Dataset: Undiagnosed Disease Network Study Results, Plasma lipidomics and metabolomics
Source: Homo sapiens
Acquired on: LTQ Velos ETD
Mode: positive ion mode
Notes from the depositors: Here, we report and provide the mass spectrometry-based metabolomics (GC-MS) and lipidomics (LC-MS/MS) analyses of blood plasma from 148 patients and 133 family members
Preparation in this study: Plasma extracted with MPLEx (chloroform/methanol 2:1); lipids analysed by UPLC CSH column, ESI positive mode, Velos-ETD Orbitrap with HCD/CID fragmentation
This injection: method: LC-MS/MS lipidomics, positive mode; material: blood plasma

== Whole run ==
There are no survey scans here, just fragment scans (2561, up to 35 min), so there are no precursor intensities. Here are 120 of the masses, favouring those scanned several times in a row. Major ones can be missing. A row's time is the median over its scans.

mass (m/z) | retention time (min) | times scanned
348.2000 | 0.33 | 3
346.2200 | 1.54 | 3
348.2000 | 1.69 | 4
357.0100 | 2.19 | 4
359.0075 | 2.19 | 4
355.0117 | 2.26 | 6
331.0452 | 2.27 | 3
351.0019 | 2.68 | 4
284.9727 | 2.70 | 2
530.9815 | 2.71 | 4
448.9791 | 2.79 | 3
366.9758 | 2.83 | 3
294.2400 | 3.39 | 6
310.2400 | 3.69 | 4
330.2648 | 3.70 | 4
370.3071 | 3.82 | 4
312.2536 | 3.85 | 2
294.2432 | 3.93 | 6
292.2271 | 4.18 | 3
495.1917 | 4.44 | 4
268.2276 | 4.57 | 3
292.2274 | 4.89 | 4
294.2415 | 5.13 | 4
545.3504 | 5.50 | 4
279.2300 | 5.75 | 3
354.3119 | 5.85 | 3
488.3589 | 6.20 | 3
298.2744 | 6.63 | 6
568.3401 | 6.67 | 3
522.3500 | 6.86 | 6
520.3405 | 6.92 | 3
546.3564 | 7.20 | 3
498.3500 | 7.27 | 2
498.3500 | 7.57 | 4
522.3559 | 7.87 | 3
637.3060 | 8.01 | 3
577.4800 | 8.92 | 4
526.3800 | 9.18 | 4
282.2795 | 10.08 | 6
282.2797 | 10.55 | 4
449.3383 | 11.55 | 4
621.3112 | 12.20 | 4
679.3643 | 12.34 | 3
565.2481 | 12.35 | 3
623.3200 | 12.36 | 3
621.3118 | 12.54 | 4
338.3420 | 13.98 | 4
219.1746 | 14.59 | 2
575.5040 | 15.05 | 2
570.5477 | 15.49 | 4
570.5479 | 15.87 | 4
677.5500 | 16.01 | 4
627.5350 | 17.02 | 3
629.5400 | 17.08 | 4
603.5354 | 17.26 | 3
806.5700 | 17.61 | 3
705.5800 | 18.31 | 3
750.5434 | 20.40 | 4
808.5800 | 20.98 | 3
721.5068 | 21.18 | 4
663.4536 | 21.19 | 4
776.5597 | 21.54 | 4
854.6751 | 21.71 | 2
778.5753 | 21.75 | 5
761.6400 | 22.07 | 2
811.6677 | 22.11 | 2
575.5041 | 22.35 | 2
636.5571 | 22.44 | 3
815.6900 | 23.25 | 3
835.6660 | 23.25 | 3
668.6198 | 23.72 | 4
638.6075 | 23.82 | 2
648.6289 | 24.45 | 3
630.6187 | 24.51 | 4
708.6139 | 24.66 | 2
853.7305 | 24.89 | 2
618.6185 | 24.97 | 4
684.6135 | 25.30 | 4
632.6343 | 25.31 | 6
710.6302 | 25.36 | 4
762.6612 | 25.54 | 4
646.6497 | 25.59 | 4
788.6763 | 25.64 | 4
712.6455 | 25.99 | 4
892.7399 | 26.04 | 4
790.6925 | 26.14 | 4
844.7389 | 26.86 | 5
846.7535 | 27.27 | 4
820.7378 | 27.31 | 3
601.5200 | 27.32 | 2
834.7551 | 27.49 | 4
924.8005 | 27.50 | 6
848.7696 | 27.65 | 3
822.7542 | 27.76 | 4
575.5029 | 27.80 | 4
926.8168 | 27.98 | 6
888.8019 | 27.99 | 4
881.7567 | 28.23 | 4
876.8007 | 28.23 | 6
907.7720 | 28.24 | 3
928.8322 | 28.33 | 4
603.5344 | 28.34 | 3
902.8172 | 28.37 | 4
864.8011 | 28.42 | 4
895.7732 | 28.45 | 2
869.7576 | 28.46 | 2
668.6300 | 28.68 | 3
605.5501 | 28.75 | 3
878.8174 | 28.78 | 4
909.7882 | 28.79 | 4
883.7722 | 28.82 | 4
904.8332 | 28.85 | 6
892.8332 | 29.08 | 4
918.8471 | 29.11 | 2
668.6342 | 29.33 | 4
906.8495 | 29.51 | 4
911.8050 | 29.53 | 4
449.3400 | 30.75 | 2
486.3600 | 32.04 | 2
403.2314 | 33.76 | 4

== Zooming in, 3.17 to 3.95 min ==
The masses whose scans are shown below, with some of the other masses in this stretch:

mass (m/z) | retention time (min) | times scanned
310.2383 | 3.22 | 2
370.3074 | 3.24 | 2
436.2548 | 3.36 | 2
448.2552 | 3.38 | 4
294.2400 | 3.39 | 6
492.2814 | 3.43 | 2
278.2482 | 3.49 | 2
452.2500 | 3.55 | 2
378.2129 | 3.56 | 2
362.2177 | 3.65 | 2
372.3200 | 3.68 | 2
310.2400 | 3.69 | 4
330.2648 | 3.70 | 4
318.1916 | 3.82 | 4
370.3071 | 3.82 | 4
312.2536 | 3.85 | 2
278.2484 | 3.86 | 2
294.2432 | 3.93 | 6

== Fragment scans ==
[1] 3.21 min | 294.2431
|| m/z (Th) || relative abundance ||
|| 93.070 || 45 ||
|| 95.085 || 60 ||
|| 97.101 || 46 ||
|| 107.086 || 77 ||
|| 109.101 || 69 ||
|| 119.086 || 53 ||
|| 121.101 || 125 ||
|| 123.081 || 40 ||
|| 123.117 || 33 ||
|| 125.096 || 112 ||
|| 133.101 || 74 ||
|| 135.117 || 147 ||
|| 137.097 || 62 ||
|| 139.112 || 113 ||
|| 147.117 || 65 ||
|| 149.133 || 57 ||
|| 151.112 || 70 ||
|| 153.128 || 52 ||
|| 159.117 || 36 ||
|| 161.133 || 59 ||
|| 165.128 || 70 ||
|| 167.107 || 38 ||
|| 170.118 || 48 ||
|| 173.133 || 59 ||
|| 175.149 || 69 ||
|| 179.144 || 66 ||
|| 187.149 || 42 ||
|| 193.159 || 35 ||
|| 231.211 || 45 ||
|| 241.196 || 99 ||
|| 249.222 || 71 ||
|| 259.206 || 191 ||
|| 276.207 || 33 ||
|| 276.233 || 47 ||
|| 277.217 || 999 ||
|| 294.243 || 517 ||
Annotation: The ion is C18H32NO2+. Estimated probability 1.00.
Fragment ions: 294.243: C18H32NO2+ (precursor); 277.217: C18H29O2+ (loss of NH3); 276.233: C18H30NO+ (loss of H2O); 259.206: C18H27O+ (loss of H2O + NH3); 249.222: C17H29O+ (loss of CH3NO); 241.196: C18H25+ (loss of 2 H2O + NH3); 231.211: C17H27+ (loss of CH5NO2); 179.144: C12H19O+ (loss of C6H13NO); 175.149: C13H19+ (loss of C5H13NO2); 170.118: C9H16NO2+ (loss of C9H16); 165.128: C11H17O+ (loss of C7H15NO); 161.133: C12H17+ (loss of C6H15NO2); 153.128: C10H17O+ (loss of C8H15NO); 151.112: C10H15O+ (loss of C8H17NO); 149.133: C11H17+ (loss of C7H15NO2); 147.117: C11H15+ (loss of C7H17NO2); 139.112: C9H15O+ (loss of C9H17NO); 137.097: C9H13O+ (loss of C9H19NO); 135.117: C10H15+ (loss of C8H17NO2); 133.101: C10H13+ (loss of C8H19NO2); 125.096: C8H13O+ (loss of C10H19NO); 121.101: C9H13+ (loss of C9H19NO2); 119.086: C9H11+ (loss of C9H21NO2); 109.101: C8H13+ (loss of C10H19NO2); 107.086: C8H11+ (loss of C10H21NO2); 97.101: C7H13+ (loss of C11H19NO2); 95.085: C7H11+ (loss of C11H21NO2); 93.070: C7H9+

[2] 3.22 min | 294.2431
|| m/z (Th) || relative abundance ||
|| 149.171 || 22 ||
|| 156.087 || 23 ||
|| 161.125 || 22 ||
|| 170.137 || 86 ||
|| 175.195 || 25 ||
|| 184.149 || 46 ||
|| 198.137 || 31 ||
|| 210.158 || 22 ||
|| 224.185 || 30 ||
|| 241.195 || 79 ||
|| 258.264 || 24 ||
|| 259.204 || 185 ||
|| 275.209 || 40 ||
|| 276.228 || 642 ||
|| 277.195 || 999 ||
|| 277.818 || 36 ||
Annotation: The ion is C18H32NO2+. This scan alone may not settle the call.

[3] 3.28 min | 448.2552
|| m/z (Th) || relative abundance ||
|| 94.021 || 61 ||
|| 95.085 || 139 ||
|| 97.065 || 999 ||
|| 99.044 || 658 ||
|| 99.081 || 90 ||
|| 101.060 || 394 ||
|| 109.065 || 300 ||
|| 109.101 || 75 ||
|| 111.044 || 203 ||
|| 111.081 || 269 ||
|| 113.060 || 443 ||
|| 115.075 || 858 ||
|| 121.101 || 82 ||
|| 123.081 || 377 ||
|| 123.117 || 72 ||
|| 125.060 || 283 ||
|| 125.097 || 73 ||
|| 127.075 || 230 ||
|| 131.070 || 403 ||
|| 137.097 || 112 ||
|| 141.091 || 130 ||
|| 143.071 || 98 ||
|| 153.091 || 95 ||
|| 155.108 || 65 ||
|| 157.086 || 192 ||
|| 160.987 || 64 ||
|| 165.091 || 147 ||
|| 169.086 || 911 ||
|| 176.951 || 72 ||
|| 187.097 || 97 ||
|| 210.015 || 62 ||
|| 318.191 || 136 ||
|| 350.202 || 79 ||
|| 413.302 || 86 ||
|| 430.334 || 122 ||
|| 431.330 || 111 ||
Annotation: Tentative composition C21H38NO9+. Estimated probability 0.59.
Fragment ions: 318.191: C15H28NO6+ (loss of C6H10O3); 187.097: C9H15O4+; 169.086: C9H13O3+; 165.091: C10H13O2+; 157.086: C8H13O3+; 155.108: C9H15O2+; 153.091: C9H13O2+; 143.071: C7H11O3+; 141.091: C8H13O2+; 137.097: C9H13O+; 131.070: C6H11O3+; 127.075: C7H11O2+; 125.060: C7H9O2+; 123.117: C9H15+; 123.081: C8H11O+; 121.101: C9H13+; 115.075: C6H11O2+; 113.060: C6H9O2+; 111.081: C7H11O+; 111.044: C6H7O2+; 109.101: C8H13+; 109.065: C7H9O+; 101.060: C5H9O2+; 99.081: C6H11O+; 99.044: C5H7O2+; 97.065: C6H9O+; 95.085: C7H11+

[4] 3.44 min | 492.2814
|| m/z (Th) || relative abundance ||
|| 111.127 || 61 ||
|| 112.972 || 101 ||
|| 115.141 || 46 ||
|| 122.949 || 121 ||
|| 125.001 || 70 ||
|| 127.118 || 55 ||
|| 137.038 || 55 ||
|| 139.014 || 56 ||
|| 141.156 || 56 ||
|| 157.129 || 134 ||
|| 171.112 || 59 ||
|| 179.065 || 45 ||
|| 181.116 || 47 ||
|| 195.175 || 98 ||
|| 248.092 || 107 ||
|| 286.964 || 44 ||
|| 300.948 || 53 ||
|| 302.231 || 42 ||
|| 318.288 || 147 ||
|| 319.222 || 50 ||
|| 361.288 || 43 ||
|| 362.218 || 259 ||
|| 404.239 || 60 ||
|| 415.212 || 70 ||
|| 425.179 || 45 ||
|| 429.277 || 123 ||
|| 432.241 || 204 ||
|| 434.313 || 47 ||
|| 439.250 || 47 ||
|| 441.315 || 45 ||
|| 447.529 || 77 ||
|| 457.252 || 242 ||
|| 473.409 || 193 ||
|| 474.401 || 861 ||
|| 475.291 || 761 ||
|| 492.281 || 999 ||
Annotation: The ion is C23H42NO10+. This scan alone may not settle the call.

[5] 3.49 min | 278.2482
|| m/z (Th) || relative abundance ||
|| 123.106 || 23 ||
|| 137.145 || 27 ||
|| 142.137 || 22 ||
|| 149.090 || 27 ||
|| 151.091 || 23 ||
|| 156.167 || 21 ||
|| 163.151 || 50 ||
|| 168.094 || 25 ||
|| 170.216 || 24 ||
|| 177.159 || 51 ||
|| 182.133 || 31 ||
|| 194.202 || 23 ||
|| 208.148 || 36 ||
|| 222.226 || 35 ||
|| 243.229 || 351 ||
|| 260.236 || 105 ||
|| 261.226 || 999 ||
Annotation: Tentative composition C18H32NO+. Much of the strong signal is not assigned to this ion.

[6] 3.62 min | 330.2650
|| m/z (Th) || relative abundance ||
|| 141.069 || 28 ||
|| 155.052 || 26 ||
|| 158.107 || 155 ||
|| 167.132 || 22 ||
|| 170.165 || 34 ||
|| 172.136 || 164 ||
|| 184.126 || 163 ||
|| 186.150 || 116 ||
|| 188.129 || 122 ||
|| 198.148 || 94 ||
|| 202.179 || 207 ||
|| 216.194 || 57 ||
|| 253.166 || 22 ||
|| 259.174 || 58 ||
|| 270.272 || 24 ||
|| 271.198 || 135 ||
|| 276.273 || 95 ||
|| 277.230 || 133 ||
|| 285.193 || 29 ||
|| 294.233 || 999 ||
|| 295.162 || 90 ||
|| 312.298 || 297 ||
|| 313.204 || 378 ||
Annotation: The ion is C18H36NO4+. This scan alone may not settle the call. Much of the strong signal is not assigned to this ion.

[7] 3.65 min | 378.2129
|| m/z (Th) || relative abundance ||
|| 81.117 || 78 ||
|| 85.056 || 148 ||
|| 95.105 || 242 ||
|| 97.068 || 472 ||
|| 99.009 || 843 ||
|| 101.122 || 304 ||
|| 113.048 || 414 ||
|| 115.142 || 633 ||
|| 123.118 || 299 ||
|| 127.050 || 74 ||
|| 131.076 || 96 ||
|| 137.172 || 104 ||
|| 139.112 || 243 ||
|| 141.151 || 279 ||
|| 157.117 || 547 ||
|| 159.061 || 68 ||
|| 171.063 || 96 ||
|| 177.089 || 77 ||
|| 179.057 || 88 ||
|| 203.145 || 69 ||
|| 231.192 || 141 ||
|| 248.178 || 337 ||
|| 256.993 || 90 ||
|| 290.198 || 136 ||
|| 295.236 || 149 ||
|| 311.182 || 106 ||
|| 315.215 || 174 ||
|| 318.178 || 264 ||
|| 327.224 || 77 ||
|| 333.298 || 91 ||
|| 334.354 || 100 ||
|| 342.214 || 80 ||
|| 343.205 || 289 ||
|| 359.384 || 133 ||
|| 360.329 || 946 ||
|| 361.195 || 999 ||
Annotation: Fragments with one fitting formula: 139.112 C9H15O+, 127.050 C5H7N2O2+.

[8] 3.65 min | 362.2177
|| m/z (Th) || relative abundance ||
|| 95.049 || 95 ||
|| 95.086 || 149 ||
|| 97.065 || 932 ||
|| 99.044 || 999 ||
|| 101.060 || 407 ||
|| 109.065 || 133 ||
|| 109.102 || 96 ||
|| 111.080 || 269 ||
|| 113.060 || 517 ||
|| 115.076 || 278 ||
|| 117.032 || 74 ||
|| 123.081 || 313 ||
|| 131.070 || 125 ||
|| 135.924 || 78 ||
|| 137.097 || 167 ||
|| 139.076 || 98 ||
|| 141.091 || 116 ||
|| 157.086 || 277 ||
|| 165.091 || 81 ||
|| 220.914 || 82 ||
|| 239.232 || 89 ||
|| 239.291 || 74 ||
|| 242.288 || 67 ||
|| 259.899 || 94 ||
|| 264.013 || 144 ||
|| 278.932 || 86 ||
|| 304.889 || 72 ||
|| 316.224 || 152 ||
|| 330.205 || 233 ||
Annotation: C17H32NO7+; most likely C17H28O7 as [M+NH4]+. No structure assigned. Estimated probability 0.78.
Fragment ions: 165.091: C10H13O2+; 157.086: C8H13O3+; 141.091: C8H13O2+; 139.076: C8H11O2+; 137.097: C9H13O+; 131.070: C6H11O3+; 123.081: C8H11O+; 115.076: C6H11O2+; 113.060: C6H9O2+; 111.080: C7H11O+; 109.102: C8H13+; 109.065: C7H9O+; 101.060: C5H9O2+; 99.044: C5H7O2+; 97.065: C6H9O+; 95.086: C7H11+; 95.049: C6H7O+

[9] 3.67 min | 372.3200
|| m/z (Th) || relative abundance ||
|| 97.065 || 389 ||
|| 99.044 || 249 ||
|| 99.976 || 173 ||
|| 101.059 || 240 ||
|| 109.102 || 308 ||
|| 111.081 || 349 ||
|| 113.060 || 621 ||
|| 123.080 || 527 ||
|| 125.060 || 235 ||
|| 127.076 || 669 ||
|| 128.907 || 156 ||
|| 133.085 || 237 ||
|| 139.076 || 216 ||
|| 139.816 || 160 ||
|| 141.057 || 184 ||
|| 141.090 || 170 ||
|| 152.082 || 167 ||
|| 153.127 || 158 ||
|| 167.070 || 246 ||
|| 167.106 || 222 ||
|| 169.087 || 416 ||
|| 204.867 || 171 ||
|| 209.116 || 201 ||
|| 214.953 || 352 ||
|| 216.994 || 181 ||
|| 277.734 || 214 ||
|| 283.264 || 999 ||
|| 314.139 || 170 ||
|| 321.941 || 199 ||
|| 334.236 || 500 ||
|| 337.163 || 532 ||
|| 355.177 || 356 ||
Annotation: Fragments with one fitting formula: 169.087 C9H13O3+, 153.127 C10H17O+, 152.082 C7H10N3O+, 139.076 C8H11O2+, 127.076 C7H11O2+, 123.080 C8H11O+, 113.060 C6H9O2+, 111.081 C7H11O+, 99.044 C5H7O2+, 97.065 C6H9O+.

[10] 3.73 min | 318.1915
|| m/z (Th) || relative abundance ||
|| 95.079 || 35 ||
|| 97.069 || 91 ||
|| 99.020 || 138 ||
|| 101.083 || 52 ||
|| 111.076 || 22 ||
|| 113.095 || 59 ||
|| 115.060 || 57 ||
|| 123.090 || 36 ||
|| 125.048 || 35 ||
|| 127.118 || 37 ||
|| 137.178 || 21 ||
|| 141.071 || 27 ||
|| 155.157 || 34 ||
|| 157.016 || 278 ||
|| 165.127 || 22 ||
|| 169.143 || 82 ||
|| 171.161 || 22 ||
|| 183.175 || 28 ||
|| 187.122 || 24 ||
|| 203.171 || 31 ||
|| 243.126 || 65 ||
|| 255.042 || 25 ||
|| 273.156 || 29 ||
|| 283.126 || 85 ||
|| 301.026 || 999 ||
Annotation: The ion is C15H28NO6+. This scan alone may not settle the call. Much of the strong signal is not assigned to this ion.

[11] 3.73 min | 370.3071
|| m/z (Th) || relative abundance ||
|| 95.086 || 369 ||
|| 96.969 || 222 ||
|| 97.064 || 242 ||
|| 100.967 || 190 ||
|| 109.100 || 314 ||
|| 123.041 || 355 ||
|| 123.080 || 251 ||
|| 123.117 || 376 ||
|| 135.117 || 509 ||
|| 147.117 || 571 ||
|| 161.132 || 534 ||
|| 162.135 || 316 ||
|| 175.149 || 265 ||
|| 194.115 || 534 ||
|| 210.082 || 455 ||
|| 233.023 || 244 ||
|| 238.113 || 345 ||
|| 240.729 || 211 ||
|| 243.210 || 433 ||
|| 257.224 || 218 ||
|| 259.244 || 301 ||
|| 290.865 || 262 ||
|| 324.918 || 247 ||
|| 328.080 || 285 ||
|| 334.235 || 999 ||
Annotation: Fragments with one fitting formula: 161.132 C12H17+, 147.117 C11H15+, 135.117 C10H15+, 123.117 C9H15+, 123.080 C8H11O+, 95.086 C7H11+.

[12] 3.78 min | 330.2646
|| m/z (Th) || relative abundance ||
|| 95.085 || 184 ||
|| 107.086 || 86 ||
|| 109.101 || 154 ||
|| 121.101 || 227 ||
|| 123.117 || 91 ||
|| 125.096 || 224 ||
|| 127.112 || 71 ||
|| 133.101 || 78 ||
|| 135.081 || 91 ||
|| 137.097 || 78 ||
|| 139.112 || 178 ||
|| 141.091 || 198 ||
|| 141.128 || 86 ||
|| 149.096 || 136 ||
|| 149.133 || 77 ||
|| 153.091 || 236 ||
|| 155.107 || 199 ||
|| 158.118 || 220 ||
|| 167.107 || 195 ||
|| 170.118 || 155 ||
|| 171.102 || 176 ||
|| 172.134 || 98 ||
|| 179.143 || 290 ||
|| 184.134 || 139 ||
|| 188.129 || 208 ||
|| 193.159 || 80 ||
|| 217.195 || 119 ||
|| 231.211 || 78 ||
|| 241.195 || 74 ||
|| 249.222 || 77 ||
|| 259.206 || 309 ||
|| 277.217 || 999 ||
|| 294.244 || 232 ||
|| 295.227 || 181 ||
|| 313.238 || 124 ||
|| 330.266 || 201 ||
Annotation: The ion is C18H36NO4+. Estimated probability 0.99.
Fragment ions: 330.266: C18H36NO4+ (precursor); 313.238: C18H33O4+ (loss of NH3); 295.227: C18H31O3+ (loss of H2O + NH3); 294.244: C18H32NO2+ (loss of 2 H2O); 277.217: C18H29O2+ (loss of 2 H2O + NH3); 259.206: C18H27O+; 249.222: C17H29O+; 241.195: C18H25+; 231.211: C17H27+; 217.195: C16H25+; 188.129: C9H18NO3+ (loss of C9H18O); 184.134: C10H18NO2+ (loss of C8H18O2); 179.143: C12H19O+; 172.134: C9H18NO2+ (loss of C9H18O2); 171.102: C9H15O3+ (loss of C9H21NO); 170.118: C9H16NO2+ (loss of C9H20O2); 167.107: C10H15O2+; 158.118: C8H16NO2+ (loss of C10H20O2); 155.107: C9H15O2+ (loss of C9H21NO2); 153.091: C9H13O2+; 149.133: C11H17+; 149.096: C10H13O+; 141.128: C9H17O+ (loss of C9H19NO3); 141.091: C8H13O2+ (loss of C10H23NO2); 139.112: C9H15O+ (loss of C9H21NO3); 137.097: C9H13O+; 135.081: C9H11O+; 133.101: C10H13+; 127.112: C8H15O+; 125.096: C8H13O+; 123.117: C9H15+; 121.101: C9H13+; 109.101: C8H13+; 107.086: C8H11+; 95.085: C7H11+

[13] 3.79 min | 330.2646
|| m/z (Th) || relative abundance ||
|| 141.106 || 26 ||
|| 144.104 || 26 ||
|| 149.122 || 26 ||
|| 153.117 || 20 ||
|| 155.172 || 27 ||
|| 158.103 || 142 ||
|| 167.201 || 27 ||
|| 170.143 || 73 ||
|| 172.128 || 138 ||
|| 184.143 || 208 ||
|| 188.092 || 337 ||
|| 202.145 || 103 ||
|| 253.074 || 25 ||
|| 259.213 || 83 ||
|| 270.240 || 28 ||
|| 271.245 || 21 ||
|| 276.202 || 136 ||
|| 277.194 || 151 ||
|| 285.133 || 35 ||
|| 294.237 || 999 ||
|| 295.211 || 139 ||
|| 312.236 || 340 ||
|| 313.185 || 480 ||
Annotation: Tentative composition C18H36NO4+. Much of the strong signal is not assigned to this ion.

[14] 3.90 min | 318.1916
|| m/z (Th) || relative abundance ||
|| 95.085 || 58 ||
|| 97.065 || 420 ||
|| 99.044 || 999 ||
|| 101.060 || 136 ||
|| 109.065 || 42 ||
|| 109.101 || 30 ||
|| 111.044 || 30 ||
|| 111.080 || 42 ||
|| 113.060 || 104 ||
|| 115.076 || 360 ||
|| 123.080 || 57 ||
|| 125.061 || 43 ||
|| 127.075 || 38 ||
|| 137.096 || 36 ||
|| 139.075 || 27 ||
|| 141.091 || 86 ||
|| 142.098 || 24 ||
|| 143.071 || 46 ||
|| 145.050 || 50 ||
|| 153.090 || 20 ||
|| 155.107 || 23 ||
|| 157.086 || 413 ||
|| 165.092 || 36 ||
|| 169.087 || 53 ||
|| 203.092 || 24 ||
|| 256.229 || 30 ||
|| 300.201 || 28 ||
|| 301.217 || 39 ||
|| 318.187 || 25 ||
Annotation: C15H28NO6+; most likely C15H24O6 as [M+NH4]+. No structure assigned. Estimated probability 0.87.
Fragment ions: 169.087: C9H13O3+ (loss of C6H15NO3); 157.086: C8H13O3+ (loss of C7H15NO3); 145.050: C6H9O4+ (loss of C9H19NO2); 143.071: C7H11O3+ (loss of C8H17NO3); 141.091: C8H13O2+ (loss of C7H15NO4); 125.061: C7H9O2+ (loss of C8H19NO4); 123.080: C8H11O+ (loss of C7H17NO5); 115.076: C6H11O2+; 113.060: C6H9O2+; 111.080: C7H11O+; 109.065: C7H9O+; 101.060: C5H9O2+; 99.044: C5H7O2+; 97.065: C6H9O+; 95.085: C7H11+
Ranked candidates for C15H24O6 [M+NH4]+: CC=COC1C(C2COC(C)(C)O2)OC2OC(C)(C)OC21 (11%); other (89%)

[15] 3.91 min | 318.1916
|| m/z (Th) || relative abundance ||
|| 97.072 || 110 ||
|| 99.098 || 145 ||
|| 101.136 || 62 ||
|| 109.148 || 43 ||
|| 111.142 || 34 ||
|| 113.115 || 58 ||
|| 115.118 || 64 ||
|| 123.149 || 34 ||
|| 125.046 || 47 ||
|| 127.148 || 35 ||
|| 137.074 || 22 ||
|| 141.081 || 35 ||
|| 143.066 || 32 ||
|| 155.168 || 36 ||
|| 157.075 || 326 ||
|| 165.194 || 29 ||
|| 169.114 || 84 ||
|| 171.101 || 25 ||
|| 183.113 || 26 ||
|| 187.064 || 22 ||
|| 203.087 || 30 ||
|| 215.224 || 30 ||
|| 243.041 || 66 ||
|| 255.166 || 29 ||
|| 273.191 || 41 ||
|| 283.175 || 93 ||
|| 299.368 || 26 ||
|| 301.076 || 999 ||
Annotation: The ion is C15H28NO6+. This scan alone may not settle the call. Much of the strong signal is not assigned to this ion.

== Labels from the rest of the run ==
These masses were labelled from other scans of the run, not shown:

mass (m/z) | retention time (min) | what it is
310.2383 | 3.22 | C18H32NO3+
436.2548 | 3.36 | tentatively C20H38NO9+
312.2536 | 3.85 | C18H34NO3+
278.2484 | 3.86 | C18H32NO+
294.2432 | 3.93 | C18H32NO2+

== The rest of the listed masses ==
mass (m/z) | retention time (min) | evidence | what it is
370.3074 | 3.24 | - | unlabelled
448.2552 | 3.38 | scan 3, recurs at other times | tentatively C21H38NO9+ (perhaps background, or a peak's tail)
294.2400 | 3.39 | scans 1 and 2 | C18H32NO2+
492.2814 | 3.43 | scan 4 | probably C23H42NO10+
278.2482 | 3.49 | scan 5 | tentatively C18H32NO+ (the spectrum may be mixed)
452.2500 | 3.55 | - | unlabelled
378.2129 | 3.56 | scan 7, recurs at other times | unlabelled (perhaps background, or a peak's tail)
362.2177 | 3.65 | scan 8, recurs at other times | probably C17H28O7 [M+NH4]+ (perhaps background, or a peak's tail)
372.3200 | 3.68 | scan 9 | unlabelled
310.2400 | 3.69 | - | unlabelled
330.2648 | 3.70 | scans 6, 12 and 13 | probably C18H36NO4+ (the spectrum may be mixed)
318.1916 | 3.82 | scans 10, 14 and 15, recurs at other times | probably C15H24O6 [M+NH4]+ (perhaps background, or a peak's tail)
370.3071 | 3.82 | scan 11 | unlabelled